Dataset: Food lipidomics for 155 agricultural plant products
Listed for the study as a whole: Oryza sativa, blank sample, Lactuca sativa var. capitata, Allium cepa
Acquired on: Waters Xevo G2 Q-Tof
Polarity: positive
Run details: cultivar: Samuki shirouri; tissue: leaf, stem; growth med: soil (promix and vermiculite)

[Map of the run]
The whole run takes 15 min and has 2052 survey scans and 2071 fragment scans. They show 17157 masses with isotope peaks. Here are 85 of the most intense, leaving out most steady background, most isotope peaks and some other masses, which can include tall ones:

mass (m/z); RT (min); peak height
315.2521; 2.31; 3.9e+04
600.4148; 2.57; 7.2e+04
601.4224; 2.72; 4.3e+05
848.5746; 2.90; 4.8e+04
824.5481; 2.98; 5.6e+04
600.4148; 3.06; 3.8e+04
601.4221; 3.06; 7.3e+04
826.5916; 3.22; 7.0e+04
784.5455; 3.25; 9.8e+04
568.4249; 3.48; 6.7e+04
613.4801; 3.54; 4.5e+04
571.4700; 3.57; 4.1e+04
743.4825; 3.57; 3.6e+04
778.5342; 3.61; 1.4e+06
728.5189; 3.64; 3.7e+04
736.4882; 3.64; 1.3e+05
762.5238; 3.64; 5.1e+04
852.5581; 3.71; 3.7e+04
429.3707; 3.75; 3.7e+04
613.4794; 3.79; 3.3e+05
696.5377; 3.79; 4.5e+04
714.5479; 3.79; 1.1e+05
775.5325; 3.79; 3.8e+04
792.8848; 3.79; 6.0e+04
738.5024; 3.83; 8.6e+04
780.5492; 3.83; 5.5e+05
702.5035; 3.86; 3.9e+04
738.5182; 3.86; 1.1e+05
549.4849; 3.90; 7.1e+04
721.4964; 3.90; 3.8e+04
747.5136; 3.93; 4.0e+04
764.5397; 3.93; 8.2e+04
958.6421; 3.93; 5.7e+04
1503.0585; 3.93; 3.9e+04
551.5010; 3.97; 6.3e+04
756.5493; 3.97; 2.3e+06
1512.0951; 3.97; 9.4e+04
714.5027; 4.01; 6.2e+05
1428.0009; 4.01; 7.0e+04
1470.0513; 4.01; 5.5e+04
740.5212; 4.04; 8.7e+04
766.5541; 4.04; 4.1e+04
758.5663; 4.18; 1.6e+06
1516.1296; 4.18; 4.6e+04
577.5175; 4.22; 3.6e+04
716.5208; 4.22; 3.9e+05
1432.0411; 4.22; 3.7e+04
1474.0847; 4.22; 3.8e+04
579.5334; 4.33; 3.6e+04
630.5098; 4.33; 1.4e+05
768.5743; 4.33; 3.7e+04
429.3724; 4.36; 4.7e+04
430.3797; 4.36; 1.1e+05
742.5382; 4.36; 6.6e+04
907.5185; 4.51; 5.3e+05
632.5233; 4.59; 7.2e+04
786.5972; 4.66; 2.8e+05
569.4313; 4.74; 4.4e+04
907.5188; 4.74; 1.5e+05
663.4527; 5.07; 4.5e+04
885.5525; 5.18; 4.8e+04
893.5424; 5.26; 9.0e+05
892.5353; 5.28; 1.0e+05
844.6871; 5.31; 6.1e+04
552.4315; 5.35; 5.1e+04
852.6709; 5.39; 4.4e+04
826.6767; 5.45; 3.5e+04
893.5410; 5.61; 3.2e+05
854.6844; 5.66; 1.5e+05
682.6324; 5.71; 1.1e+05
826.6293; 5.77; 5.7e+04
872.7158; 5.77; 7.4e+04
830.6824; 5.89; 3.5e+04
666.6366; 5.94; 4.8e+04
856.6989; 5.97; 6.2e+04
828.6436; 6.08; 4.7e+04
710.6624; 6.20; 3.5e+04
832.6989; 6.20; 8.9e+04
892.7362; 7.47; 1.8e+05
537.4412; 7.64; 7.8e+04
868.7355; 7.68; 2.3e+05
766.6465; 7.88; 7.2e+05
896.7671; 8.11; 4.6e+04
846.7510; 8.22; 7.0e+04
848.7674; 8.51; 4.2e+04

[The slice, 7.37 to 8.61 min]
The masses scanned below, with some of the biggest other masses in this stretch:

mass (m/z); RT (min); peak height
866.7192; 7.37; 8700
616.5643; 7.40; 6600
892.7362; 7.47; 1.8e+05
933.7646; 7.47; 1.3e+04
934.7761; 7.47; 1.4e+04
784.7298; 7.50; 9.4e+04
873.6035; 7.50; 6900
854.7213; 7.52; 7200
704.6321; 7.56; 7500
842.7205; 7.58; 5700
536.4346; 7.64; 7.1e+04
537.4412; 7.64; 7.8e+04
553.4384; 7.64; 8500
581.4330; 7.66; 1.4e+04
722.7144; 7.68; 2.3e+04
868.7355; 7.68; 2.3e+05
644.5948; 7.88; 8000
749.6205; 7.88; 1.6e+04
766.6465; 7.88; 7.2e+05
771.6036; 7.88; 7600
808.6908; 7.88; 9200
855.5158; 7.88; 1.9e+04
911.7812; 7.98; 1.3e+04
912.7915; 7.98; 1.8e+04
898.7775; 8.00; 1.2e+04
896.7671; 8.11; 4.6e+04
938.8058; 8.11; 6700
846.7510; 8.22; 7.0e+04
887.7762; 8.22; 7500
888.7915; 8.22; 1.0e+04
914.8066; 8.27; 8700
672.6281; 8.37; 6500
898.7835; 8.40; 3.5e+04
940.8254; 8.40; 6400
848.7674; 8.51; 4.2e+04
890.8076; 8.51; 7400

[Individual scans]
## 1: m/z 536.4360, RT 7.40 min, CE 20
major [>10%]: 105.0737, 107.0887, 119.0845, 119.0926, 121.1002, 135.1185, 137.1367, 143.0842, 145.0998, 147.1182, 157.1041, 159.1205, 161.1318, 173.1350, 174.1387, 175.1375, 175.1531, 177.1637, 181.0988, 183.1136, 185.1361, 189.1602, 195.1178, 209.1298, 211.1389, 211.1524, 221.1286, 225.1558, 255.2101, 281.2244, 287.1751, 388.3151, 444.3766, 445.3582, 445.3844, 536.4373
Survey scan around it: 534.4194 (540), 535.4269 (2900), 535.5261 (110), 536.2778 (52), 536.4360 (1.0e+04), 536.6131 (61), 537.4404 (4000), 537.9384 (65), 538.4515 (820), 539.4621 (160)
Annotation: Small ions: 135.1185 C10H15+.

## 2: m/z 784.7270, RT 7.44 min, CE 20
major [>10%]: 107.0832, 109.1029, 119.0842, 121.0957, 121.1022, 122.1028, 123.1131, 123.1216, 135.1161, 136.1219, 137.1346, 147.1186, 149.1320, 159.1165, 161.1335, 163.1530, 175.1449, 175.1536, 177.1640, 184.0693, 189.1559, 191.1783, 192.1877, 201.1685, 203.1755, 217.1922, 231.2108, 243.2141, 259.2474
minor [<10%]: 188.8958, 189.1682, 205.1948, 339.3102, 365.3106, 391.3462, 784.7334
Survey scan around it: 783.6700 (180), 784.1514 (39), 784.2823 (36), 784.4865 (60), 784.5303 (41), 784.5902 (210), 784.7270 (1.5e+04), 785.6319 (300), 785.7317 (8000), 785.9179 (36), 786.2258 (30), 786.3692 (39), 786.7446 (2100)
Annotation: Small ions: 109.1029 C8H13+.

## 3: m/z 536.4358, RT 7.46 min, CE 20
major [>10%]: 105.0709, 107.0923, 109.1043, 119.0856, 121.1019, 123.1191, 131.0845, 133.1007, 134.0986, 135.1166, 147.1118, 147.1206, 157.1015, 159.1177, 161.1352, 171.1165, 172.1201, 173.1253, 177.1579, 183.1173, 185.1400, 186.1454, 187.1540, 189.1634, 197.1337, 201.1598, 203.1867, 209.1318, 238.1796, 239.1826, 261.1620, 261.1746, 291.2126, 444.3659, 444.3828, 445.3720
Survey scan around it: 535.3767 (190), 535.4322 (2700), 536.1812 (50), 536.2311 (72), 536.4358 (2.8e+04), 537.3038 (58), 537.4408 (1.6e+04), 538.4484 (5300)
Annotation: Precursor loses C3H9NO2 to 445.3720.

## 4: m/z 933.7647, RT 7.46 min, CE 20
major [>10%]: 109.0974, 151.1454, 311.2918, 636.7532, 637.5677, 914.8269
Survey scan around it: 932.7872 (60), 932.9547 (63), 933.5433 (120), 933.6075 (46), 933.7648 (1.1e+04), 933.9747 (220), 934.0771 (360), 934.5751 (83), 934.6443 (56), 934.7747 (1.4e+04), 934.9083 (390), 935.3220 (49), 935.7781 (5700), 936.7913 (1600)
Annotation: Ion formula C59H101N2O6+; adduct and structure open. This ion alone may not settle the call.

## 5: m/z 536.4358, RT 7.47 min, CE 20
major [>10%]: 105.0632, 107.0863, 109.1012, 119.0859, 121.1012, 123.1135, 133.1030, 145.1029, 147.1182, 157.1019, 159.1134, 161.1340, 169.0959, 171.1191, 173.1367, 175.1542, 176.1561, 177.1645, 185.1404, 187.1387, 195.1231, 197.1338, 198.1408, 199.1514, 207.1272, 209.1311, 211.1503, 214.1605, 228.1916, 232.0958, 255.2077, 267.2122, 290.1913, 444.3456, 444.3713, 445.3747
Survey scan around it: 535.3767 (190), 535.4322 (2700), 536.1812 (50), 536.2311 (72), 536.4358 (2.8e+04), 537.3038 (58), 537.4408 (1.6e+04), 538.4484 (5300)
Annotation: Precursor loses C3H9NO2 to 445.3747. Small ions: 119.0859 C9H11+, 107.0863 C8H11+.

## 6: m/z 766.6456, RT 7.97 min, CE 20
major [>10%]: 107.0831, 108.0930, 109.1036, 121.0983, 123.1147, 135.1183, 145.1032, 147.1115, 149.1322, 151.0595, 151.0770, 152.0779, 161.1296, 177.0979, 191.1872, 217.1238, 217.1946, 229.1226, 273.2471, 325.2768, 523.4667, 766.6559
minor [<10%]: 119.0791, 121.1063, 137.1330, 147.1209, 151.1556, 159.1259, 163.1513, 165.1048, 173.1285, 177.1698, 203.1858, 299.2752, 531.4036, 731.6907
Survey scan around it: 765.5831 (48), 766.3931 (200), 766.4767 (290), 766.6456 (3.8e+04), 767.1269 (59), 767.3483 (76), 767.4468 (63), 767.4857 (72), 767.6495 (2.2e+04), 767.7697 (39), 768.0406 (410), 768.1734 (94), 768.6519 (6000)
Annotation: Small ions: 147.1115 C6H15N2O2+, 137.1330 C10H17+, 135.1183 C10H15+.

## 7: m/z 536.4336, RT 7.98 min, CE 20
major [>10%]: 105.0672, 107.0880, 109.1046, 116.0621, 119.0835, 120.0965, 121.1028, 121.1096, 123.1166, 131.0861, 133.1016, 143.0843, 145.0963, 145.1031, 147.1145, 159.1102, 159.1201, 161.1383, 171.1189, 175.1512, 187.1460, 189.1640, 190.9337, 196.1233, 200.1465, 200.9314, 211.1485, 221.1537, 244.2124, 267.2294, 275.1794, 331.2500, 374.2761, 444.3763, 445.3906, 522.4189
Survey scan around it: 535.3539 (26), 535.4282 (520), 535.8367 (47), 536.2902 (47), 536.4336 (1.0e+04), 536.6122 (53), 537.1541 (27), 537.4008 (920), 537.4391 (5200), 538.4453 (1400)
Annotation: Small ions: 133.1016 C10H13+, 131.0861 C10H11+.

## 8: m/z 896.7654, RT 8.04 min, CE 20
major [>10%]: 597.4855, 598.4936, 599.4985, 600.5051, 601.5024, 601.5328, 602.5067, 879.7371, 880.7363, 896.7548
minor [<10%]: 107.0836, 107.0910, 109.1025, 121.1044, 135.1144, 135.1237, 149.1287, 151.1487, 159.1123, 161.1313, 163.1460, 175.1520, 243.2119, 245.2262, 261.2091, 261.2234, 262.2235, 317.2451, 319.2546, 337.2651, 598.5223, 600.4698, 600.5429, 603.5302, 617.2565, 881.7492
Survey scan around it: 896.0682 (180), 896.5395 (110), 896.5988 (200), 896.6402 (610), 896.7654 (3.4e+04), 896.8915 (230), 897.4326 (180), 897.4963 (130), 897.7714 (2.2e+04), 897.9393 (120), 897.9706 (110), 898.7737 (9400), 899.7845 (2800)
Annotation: Ion formula C57H102NO6+; adduct and structure open. (p = 0.97). Likely class: Glycerolipids. This scan alone may not settle the call.
Peak assignments:
- 109.1025 C8H13+
- 161.1313 C12H17+
- 243.2119 C18H27+
- 261.2234 C18H29O+
- 317.2451 C21H33O2+
- 597.4855 C39H65O4+
- 598.5223 C39H68NO3+
- 599.4985 C39H67O4+
- 600.5051 C38H66NO4+
- 603.5302 C39H71O4+
- 879.7371 C57H99O6+
- 880.7363 C56H98NO6+

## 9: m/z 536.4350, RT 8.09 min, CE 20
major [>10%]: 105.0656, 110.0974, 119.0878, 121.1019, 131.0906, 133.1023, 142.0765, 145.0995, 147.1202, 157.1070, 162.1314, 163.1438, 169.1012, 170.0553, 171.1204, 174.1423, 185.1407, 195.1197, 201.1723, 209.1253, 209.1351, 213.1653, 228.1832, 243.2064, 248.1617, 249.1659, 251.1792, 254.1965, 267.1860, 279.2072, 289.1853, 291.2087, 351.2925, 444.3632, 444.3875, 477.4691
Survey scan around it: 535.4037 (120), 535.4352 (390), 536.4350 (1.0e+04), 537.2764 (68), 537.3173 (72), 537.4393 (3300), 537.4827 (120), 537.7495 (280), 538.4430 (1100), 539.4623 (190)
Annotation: Small ions: 110.0974 C7H12N+.

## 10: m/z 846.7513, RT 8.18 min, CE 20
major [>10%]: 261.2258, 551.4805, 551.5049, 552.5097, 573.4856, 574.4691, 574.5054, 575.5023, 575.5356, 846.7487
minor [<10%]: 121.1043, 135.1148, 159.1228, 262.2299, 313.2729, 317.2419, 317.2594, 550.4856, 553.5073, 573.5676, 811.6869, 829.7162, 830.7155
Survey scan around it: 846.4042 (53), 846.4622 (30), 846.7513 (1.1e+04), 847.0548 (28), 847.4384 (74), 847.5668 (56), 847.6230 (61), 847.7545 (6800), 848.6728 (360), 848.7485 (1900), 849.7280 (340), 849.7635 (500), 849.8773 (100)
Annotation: Ion formula C53H100NO6+; adduct and structure open. (p = 0.93). Likely class: Glycerolipids. This scan alone may not settle the call.
Peak assignments:
- 313.2729 C19H37O3+
- 551.5049 C35H67O4+
- 573.4856 C37H65O4+
- 574.5054 C33H68NO6+
- 575.5023 C37H67O4+
- 575.5356 C38H71O3+
- 846.7487 C53H100NO6+ (precursor)

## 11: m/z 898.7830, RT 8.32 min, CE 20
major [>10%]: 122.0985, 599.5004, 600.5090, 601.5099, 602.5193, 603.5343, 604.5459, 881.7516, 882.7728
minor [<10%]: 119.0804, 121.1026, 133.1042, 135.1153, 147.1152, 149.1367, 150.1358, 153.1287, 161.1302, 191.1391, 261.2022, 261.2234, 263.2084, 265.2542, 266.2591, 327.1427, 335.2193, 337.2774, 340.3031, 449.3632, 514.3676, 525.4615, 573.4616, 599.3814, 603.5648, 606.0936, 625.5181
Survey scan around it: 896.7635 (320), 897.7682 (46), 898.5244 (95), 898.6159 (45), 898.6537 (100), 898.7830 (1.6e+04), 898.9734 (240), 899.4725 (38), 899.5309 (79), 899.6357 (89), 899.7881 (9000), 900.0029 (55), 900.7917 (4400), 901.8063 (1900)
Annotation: Ion formula C57H104NO6+; adduct and structure open. (p = 0.97). Likely class: Glycerolipids. This scan alone may not settle the call.
Peak assignments:
- 135.1153 C10H15+
- 153.1287 C10H17O+
- 261.2234 C18H29O+
- 265.2542 C18H33O+
- 335.2193 C20H31O4+
- 340.3031 C24H38N+
- 599.5004 C39H67O4+
- 602.5193 C38H68NO4+
- 603.5343 C39H71O4+
- 603.5648 C40H75O3+
- 604.5459 C35H74NO6+
- 881.7516 C57H101O6+

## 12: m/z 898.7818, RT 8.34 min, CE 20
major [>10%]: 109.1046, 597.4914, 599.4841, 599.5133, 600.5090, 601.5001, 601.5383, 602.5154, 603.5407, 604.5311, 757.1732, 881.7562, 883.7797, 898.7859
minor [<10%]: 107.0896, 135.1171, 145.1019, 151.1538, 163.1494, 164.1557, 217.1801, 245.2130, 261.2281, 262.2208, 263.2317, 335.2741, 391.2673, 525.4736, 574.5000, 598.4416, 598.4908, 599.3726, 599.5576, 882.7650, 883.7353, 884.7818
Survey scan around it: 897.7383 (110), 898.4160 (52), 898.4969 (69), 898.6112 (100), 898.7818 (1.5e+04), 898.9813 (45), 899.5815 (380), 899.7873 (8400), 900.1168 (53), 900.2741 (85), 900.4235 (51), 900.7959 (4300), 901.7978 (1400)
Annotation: Best ion formula, uncertain: C57H104NO6+. (p = 0.82). Likely class: Glycerolipids.
Peak assignments:
- 135.1171 C10H15+
- 145.1019 C11H13+
- 163.1494 C12H19+
- 217.1801 C12H25O3+
- 245.2130 C14H29O3+
- 335.2741 C25H35+
- 391.2673 C27H35O2+
- 574.5000 C33H68NO6+
- 597.4914 C39H65O4+
- 599.5576 C37H75O5+
- 601.5383 C36H73O6+
- 602.5154 C38H68NO4+
- 603.5407 C39H71O4+
- 604.5311 C38H70NO4+
- 881.7562 C57H101O6+
- 898.7859 C57H104NO6+ (precursor)

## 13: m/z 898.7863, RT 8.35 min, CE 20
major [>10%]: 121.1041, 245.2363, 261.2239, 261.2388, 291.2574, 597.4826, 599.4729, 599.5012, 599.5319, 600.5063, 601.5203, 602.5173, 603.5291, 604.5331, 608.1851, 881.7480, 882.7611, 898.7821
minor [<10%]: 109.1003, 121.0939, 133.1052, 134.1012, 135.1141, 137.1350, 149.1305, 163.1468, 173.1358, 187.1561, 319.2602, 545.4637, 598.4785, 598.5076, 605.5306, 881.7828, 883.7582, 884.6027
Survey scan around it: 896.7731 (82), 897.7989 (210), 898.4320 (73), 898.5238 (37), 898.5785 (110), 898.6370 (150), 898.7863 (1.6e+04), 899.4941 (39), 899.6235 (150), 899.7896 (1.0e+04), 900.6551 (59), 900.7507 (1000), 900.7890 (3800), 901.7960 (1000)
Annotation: Best ion formula, uncertain: C57H104NO6+. (p = 0.88). Likely class: Glycerolipids.
Peak assignments:
- 163.1468 C12H19+
- 261.2239 C18H29O+
- 319.2602 C21H35O2+
- 597.4826 C39H65O4+
- 598.4785 C38H64NO4+
- 598.5076 C35H68NO6+
- 599.4729 C38H63O5+
- 599.5012 C39H67O4+
- 601.5203 C39H69O4+
- 602.5173 C38H68NO4+
- 603.5291 C39H71O4+
- 882.7611 C56H100NO6+
- 898.7821 C57H104NO6+ (precursor)

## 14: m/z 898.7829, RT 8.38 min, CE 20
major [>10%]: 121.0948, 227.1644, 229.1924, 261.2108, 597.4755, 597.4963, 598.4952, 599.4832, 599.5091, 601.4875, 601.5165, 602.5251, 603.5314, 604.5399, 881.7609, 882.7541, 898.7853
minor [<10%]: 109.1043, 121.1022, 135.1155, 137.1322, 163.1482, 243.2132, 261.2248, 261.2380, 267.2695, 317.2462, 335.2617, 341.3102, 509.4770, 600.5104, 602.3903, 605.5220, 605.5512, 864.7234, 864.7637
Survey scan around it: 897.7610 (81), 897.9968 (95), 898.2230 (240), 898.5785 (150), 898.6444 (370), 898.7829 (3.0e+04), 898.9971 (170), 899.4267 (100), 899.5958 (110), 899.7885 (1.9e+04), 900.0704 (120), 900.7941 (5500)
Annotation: Best ion formula, uncertain: C57H104NO6+. (p = 0.88).
Peak assignments:
- 135.1155 C10H15+
- 137.1322 C10H17+
- 163.1482 C12H19+
- 227.1644 C13H23O3+
- 243.2132 C18H27+
- 267.2695 C18H35O+
- 317.2462 C21H33O2+
- 509.4770 C36H61O+
- 599.5091 C39H67O4+
- 601.4875 C38H65O5+
- 601.5165 C39H69O4+
- 603.5314 C39H71O4+
- 605.5512 C39H73O4+
- 881.7609 C57H101O6+
- 882.7541 C56H100NO6+
- 898.7853 C57H104NO6+ (precursor)

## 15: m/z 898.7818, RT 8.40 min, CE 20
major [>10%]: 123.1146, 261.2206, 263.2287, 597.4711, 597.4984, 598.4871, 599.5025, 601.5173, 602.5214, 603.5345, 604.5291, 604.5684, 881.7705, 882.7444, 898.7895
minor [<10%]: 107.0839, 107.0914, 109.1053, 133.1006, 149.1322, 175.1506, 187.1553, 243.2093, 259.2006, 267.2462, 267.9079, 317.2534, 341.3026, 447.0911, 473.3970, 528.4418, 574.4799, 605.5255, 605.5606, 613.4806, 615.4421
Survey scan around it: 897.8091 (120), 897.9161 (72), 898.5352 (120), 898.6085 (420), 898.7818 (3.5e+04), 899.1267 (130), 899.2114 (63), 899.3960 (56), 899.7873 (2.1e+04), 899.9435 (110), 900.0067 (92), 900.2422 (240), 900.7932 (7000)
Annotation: Ion formula C57H104NO6+; adduct and structure open. (p = 0.96). Likely class: Glycerolipids. This scan alone may not settle the call.
Peak assignments:
- 107.0839 C8H11+
- 133.1006 C10H13+
- 243.2093 C18H27+
- 261.2206 C18H29O+
- 341.3026 C21H41O3+
- 598.4871 C38H64NO4+
- 601.5173 C39H69O4+
- 603.5345 C39H71O4+
- 604.5291 C38H70NO4+
- 604.5684 C39H74NO3+
- 605.5606 C43H73O+
- 898.7895 C57H104NO6+ (precursor)

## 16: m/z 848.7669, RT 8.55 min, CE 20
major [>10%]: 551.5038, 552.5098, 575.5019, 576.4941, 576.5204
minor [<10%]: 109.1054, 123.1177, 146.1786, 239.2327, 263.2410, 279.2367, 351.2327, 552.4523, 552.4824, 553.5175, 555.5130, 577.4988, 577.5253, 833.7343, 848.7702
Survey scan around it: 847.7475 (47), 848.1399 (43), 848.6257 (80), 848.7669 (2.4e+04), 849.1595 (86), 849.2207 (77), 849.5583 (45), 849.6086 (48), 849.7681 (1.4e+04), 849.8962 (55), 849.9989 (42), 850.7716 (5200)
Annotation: Ion formula C53H102NO6+; adduct and structure open. (p = 0.96). Likely class: Glycerolipids. This scan alone may not settle the call.
Peak assignments:
- 551.5038 C35H67O4+
- 575.5019 C37H67O4+
- 576.4941 C36H66NO4+
- 576.5204 C33H70NO6+
- 848.7702 C53H102NO6+ (precursor)

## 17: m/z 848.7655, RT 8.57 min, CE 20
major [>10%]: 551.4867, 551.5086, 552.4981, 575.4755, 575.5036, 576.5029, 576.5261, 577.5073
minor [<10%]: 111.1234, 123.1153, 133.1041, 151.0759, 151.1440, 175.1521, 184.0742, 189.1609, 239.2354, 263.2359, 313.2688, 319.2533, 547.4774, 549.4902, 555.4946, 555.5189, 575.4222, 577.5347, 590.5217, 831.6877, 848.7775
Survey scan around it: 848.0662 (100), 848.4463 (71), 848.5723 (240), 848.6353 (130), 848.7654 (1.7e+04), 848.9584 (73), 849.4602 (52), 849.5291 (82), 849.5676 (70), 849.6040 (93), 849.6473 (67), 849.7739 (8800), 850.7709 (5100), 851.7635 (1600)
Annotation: Best ion formula, uncertain: C53H102NO6+. (p = 0.87). Likely class: Glycerolipids.
Peak assignments:
- 239.2354 C16H31O+
- 263.2359 C18H31O+
- 551.5086 C35H67O4+
- 552.4981 C34H66NO4+
- 575.5036 C37H67O4+
- 576.5029 C36H66NO4+
- 576.5261 C33H70NO6+
- 848.7775 C53H102NO6+ (precursor)

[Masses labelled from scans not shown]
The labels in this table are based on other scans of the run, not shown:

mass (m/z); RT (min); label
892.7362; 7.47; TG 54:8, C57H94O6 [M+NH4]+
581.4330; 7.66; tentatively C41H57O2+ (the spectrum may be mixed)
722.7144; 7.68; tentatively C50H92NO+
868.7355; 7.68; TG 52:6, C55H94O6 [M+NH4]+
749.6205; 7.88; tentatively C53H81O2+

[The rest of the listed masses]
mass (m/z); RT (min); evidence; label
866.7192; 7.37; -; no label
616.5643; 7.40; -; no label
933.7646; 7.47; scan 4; probably C59H101N2O6+
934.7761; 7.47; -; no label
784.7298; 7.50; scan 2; no label
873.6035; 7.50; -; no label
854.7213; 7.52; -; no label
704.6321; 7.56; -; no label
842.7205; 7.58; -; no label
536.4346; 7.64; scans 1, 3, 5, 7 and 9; no label
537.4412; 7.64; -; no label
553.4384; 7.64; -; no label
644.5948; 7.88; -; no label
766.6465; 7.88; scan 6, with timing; probably [M+NH4]+ of the molecule that gives 749.6205 (tentatively C53H80O2)
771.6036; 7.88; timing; probably [M+Na]+ of the molecule that gives 749.6205 (tentatively C53H80O2)
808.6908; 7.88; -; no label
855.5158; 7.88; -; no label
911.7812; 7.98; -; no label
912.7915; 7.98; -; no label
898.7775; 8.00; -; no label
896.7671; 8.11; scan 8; probably C57H102NO6+
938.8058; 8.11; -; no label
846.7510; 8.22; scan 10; probably C53H100NO6+
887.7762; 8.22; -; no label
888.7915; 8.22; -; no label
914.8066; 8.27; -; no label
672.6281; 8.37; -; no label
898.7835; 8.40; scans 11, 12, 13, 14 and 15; probably C57H104NO6+
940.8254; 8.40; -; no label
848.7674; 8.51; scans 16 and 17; probably C53H102NO6+
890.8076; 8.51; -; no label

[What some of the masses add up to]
- At 7.88 min, 3 masses probably come from one molecule, C53H80O2: 749.6205 [M+H]+, 771.6036 [M+Na]+ and 766.6465 [M+NH4]+.